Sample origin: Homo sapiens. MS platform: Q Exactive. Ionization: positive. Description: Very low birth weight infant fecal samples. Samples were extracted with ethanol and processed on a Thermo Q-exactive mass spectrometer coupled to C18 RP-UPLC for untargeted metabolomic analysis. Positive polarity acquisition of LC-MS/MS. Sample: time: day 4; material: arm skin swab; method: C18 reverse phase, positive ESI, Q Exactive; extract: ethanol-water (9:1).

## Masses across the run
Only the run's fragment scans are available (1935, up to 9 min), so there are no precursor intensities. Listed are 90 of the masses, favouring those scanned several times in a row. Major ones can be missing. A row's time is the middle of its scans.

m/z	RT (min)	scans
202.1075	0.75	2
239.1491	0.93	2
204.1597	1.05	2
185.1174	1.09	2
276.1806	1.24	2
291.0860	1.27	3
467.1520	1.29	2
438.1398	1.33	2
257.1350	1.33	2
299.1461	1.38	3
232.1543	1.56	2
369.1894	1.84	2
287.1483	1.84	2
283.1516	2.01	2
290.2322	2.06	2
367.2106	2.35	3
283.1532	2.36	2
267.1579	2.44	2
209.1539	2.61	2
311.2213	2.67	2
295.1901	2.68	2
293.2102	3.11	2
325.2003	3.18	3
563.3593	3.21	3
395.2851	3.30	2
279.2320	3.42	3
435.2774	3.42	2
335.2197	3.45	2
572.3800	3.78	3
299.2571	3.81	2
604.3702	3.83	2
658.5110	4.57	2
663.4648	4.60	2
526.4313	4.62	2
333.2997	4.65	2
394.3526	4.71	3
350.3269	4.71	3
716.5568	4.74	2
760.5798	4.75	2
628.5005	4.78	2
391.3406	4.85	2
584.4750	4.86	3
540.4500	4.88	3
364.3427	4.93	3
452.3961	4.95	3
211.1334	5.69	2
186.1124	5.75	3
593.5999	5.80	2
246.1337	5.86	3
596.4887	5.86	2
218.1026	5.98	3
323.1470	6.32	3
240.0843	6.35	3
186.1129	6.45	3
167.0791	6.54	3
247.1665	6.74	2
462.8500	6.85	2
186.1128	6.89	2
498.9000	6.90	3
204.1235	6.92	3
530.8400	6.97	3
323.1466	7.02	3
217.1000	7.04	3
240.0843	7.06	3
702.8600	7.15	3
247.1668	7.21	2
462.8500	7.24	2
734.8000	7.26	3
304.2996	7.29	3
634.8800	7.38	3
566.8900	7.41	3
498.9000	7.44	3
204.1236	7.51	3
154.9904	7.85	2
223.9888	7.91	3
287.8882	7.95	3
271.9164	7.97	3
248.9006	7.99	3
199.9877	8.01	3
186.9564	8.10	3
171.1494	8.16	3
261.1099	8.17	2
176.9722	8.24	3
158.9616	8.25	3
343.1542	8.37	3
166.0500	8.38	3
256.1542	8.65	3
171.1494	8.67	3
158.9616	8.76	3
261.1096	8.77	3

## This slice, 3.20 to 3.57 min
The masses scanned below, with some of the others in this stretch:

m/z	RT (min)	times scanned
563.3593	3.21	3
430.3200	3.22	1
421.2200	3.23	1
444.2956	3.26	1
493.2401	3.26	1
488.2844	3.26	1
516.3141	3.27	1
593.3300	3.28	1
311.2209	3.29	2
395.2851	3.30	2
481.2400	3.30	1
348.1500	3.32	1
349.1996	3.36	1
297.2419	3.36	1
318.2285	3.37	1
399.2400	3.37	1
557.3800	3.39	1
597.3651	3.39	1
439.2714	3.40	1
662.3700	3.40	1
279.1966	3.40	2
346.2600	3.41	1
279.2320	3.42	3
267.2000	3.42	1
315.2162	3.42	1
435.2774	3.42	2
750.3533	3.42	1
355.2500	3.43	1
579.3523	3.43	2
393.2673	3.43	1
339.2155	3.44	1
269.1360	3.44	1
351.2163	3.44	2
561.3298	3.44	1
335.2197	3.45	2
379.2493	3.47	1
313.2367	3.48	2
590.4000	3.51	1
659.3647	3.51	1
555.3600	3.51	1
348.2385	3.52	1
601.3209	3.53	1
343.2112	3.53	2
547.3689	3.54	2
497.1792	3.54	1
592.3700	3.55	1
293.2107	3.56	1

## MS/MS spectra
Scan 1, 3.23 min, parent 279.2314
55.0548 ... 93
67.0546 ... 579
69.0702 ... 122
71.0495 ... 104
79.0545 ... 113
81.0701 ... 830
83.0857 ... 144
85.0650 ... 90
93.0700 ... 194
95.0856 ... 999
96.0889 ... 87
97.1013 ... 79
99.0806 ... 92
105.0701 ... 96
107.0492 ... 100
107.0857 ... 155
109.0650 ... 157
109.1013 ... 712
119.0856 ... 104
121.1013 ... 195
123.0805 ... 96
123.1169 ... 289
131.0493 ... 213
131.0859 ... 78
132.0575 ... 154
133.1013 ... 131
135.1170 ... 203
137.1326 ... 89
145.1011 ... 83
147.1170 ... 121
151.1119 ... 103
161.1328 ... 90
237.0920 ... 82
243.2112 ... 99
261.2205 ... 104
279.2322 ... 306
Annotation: Ion formula C18H31O2+; adduct and structure open. Estimated probability 1.00.

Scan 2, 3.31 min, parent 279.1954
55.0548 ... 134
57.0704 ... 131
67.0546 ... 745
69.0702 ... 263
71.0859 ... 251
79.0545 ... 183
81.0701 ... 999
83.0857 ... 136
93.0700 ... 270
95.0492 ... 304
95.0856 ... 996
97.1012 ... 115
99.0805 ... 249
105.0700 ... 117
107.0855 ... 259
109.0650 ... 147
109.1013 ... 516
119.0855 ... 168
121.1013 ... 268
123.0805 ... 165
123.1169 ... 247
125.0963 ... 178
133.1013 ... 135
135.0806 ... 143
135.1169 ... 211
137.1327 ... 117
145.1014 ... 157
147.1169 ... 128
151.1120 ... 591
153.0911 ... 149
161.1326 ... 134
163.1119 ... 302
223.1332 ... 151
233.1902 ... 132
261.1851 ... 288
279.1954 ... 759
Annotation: Assigned product ions: 95.0856 C7H11+, 81.0701 C6H9+, 67.0546 C5H7+. Level 3: related to FA 18:3;O, with -CH4 (-16.0313 Da). That gives C17H26O3 ([M+H]+). The formula is firmer than the structure.

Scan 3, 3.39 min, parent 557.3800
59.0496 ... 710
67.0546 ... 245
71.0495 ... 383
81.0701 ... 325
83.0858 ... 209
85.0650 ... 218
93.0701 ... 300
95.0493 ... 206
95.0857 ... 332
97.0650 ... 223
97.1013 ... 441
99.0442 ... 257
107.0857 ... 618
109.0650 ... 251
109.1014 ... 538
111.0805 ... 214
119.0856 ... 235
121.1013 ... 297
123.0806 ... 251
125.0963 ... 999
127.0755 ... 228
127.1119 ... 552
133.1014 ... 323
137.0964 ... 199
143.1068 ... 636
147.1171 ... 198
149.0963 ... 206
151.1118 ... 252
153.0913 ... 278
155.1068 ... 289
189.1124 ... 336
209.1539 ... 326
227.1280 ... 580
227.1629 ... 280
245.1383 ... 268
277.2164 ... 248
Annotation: By mass alone: 109.1014 C8H13+, 107.0857 C8H11+, 97.1013 C7H13+, 95.0857 C7H11+, 59.0496 C3H7O+. Formula candidates: C29H53N2O8+ 0.18; C34H53O6+ 0.10.

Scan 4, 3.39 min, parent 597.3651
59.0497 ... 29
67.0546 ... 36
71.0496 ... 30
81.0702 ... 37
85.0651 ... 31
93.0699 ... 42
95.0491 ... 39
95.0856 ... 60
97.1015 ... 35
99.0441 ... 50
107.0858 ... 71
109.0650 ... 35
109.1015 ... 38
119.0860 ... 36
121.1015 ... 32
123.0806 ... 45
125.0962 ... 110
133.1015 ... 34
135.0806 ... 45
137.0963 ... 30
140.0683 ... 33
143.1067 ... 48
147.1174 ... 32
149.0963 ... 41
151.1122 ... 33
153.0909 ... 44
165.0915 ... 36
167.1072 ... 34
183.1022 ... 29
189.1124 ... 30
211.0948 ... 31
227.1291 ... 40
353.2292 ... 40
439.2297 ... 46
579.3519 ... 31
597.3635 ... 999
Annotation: By mass alone: 109.1015 C8H13+, 107.0858 C8H11+, 95.0856 C7H11+, 93.0699 C7H9+, 81.0702 C6H9+. Formula candidates: C33H49N4O6+ 0.15.

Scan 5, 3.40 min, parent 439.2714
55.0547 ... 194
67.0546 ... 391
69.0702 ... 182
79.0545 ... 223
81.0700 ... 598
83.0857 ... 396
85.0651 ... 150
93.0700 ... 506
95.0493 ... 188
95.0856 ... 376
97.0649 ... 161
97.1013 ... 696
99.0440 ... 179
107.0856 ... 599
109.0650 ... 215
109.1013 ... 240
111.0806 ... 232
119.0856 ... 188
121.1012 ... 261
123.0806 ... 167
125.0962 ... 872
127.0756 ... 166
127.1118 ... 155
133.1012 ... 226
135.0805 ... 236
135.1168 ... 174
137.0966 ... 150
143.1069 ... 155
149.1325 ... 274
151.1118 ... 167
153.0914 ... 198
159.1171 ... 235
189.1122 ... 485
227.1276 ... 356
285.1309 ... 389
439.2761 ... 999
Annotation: By mass alone: 107.0856 C8H11+, 97.1013 C7H13+, 93.0700 C7H9+, 83.0857 C6H11+, 81.0700 C6H9+. Formula candidates: C24H39O7+ 0.19; C21H43O7S+ 0.09.

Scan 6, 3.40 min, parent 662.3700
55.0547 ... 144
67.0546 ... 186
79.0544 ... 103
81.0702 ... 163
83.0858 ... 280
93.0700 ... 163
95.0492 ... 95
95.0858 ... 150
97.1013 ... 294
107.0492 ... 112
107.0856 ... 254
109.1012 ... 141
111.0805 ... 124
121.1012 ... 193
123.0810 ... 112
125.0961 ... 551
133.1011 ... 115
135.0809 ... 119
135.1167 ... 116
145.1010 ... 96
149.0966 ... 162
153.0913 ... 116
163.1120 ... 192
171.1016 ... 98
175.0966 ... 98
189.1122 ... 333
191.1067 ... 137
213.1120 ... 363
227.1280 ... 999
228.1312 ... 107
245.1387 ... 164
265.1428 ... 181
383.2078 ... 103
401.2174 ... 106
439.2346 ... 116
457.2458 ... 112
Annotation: Ion formula probably C32H56NO13+. Estimated probability 0.78.

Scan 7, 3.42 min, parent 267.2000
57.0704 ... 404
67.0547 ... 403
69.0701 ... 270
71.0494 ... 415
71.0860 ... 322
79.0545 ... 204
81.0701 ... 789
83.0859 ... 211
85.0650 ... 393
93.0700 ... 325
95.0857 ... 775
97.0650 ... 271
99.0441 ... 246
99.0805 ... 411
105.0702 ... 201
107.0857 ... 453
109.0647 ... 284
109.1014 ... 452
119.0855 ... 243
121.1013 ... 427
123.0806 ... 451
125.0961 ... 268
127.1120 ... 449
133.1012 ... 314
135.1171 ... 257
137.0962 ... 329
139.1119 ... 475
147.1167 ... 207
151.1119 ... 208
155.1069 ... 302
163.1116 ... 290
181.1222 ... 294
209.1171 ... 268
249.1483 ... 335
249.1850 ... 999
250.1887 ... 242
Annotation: By mass alone: 67.0547 C5H7+, 57.0704 C4H9+.

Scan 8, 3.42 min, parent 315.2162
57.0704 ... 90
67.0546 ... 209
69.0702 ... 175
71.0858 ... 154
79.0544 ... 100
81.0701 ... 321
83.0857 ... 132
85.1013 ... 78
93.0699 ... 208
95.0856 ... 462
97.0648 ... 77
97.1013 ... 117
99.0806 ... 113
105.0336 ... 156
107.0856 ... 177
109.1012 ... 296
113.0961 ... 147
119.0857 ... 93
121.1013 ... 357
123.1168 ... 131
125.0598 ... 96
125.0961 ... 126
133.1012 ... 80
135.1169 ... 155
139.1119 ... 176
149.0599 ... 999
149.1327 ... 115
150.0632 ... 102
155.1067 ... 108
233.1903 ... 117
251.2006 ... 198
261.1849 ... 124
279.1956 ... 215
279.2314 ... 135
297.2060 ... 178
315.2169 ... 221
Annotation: Losses from the precursor: H2O to 297.2060, 2 H2O to 279.1956, 3 H2O to 261.1849, CH2O2 + H2O to 251.2006. Assigned ions: 149.0599 C9H9O2+, 95.0856 C7H11+, 81.0701 C6H9+. C17H31O5+; most likely C17H30O5 as [M+H]+. No structure assigned. Estimated probability 0.82.

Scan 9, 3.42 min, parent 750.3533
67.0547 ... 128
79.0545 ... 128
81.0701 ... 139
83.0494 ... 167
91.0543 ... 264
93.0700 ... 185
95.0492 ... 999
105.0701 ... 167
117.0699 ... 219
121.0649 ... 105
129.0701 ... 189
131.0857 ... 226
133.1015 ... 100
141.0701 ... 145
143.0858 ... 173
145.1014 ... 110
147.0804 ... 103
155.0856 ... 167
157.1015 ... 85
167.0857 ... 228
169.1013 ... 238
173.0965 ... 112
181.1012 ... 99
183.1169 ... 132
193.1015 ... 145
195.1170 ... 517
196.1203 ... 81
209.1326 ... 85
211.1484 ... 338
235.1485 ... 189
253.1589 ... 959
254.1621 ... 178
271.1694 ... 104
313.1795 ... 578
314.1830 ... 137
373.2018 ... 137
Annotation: C34H56NO17+; most likely C34H52O17 as [M+NH4]+. No structure assigned. Estimated probability 0.75.

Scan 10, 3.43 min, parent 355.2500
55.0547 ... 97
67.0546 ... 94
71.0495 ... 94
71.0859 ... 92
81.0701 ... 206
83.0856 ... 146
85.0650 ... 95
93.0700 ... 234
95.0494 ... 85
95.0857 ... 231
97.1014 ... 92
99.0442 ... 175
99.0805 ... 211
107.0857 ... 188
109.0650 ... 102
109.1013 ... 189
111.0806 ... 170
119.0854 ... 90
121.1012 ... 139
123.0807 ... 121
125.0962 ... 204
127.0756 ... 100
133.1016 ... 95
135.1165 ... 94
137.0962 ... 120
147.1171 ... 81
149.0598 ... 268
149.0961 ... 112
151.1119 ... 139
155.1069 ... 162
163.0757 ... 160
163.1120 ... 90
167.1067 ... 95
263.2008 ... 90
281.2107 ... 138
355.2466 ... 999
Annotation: Ion formula probably C20H35O5+. This scan alone may not settle the call. Estimated probability 0.73.

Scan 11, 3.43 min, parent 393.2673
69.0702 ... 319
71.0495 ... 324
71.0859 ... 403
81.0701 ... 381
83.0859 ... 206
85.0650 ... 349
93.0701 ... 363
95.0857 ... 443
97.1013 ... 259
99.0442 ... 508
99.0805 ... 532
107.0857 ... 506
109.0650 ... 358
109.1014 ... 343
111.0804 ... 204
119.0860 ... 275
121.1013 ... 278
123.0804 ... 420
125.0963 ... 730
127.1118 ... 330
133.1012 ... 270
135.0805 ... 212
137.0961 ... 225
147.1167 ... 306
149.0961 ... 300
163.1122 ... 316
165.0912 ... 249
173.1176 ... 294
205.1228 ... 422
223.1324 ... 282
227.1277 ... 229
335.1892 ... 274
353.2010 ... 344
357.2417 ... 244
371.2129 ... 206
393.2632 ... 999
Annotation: Ion formula probably C23H37O5+. Estimated probability 0.78.

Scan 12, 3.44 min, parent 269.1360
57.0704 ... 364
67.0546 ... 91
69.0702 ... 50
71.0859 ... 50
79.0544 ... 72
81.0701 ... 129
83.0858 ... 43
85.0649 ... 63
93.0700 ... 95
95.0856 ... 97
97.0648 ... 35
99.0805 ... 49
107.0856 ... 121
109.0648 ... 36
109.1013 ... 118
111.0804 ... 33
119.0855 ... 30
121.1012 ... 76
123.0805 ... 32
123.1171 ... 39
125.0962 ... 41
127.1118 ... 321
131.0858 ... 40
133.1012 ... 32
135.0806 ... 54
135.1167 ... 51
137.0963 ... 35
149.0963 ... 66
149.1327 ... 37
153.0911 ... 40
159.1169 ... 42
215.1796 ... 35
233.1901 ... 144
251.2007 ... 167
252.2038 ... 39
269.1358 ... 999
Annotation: Peaks explained: 127.1118 C8H15O+, 57.0704 C4H9+. Ion formula probably C12H22NaO5+. Estimated probability 0.59.

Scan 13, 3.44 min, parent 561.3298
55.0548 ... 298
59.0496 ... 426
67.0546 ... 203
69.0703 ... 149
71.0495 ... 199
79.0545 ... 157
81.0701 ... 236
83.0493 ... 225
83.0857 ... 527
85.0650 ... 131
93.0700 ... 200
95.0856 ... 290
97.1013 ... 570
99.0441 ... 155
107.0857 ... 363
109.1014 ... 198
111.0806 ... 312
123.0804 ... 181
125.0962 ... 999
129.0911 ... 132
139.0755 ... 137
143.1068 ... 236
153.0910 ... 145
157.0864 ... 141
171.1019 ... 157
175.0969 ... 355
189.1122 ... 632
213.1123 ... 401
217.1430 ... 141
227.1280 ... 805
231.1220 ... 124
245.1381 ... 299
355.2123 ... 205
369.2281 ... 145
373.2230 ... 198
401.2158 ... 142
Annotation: Assigned ions: 227.1280 C12H19O4+, 189.1122 C9H17O4+. Ion formula probably C28H49O11+.

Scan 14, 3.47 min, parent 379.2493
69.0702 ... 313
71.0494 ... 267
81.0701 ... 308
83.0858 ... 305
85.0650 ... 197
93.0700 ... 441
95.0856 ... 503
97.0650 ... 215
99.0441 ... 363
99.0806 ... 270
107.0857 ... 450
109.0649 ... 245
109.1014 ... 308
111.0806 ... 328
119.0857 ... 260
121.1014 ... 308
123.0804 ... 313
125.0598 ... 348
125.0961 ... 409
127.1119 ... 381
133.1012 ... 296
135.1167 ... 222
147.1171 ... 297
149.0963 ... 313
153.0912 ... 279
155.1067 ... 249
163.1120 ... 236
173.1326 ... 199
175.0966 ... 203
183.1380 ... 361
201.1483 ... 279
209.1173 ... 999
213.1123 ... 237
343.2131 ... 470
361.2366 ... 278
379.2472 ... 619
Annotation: Peaks explained: 209.1173 C12H17O3+, 107.0857 C8H11+, 95.0856 C7H11+, 93.0700 C7H9+. Ion formula probably C22H35O5+. Estimated probability 0.79.

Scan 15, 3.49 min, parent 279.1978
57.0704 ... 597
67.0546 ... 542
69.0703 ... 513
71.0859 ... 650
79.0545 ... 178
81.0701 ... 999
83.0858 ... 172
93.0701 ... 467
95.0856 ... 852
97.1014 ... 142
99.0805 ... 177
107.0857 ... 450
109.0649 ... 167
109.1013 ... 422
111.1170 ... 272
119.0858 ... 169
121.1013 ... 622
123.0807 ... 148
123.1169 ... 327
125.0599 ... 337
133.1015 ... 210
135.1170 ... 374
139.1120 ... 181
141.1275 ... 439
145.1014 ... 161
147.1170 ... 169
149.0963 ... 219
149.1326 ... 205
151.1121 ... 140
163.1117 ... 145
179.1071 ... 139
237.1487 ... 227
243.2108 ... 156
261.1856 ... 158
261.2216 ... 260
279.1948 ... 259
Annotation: Comes out with scan 8, and the two masses fit one molecule, C17H30O5, as [M+H]+ there and [M+H-2H2O]+ here. That would make the ion C17H27O3+.

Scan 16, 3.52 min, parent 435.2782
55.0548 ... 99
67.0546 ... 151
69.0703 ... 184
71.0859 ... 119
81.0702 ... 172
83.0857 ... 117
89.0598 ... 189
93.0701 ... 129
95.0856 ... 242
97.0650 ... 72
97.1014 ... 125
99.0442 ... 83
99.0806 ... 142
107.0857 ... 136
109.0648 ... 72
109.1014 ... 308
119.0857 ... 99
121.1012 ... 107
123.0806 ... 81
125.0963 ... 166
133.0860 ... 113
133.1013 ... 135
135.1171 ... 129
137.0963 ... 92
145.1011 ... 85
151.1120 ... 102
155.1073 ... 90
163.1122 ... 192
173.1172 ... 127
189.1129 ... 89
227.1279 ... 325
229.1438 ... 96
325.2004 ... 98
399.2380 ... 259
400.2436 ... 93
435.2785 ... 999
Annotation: By mass alone: 109.1014 C8H13+, 95.0856 C7H11+, 89.0598 C4H9O2+, 81.0702 C6H9+, 69.0703 C5H9+.

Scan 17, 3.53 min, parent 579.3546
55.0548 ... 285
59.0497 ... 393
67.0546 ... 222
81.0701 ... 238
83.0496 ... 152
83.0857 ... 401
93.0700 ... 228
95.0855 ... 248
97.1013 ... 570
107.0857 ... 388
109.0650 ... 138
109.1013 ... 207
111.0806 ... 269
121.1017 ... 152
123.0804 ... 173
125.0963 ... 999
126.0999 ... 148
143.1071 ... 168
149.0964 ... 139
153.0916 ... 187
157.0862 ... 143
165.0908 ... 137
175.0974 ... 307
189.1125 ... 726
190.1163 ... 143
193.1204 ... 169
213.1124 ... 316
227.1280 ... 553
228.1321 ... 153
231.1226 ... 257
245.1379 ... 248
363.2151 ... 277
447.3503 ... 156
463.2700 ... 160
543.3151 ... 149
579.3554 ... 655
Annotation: By mass alone: 107.0857 C8H11+, 97.1013 C7H13+, 83.0857 C6H11+, 59.0497 C3H7O+, 55.0548 C4H7+. Formula candidates: C32H51O9+ 0.24.

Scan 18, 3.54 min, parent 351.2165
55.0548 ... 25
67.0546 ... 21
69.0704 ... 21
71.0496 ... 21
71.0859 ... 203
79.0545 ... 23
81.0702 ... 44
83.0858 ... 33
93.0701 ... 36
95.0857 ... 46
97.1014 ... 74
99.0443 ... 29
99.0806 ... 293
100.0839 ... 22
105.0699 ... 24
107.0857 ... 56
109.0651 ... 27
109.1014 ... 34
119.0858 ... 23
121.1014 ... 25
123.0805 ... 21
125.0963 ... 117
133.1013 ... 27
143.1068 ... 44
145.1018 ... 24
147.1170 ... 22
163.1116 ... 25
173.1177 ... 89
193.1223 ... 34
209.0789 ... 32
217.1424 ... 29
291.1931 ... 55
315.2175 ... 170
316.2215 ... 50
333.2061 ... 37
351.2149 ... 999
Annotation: Losses from the precursor: H2O to 333.2061. Ion formula probably C18H32NaO5+. This scan alone may not settle the call. Estimated probability 0.77.

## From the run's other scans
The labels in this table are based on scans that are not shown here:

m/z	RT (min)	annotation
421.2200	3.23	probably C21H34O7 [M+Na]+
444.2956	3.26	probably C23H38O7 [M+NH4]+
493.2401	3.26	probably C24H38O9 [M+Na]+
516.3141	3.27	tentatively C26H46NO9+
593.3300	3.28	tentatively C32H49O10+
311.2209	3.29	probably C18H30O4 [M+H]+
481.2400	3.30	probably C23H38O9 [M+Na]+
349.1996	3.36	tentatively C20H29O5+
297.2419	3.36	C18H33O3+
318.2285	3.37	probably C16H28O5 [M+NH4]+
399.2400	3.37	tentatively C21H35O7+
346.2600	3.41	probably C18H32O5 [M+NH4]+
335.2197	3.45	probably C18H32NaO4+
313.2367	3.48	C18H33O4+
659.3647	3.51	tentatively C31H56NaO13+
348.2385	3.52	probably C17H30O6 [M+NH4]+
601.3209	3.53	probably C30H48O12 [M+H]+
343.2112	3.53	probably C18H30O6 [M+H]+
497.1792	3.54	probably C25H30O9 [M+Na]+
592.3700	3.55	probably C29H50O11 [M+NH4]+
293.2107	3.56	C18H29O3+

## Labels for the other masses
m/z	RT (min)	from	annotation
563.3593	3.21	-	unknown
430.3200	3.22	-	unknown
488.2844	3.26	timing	probably [M+NH4]+ of the molecule that gives 493.2401 (C24H38O9)
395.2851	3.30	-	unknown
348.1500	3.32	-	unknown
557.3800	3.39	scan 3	unknown
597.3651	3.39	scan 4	unknown
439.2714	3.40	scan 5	unknown
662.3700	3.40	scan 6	tentatively C32H56NO13+
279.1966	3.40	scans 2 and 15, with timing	probably [M+H-2H2O]+ of the molecule that gives 315.2162 (C17H30O5)
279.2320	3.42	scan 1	C18H31O2+
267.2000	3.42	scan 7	unknown
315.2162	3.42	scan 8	probably C17H30O5 [M+H]+
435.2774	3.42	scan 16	unknown
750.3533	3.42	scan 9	probably C34H52O17 [M+NH4]+
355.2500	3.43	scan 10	tentatively C20H35O5+
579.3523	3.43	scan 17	unknown
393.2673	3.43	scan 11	tentatively C23H37O5+
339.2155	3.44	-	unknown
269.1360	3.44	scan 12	tentatively C12H22NaO5+
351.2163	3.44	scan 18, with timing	probably [M+Na]+ of the molecule that gives 346.2600 (C18H32O5)
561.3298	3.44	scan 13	tentatively C28H49O11+
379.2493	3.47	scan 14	tentatively C22H35O5+
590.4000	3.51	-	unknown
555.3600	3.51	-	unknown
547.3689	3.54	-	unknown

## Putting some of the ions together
- At 3.26 min, 2 masses probably come from one molecule, C24H38O9: 493.2401 [M+Na]+ and 488.2844 [M+NH4]+.
- At 3.41 min, 2 masses probably come from one molecule, C18H32O5: 346.2600 [M+NH4]+ and 351.2163 [M+Na]+.
- At 3.42 min, 2 masses probably come from one molecule, C17H30O5: 315.2162 [M+H]+ and 279.1966 [M+H-2H2O]+.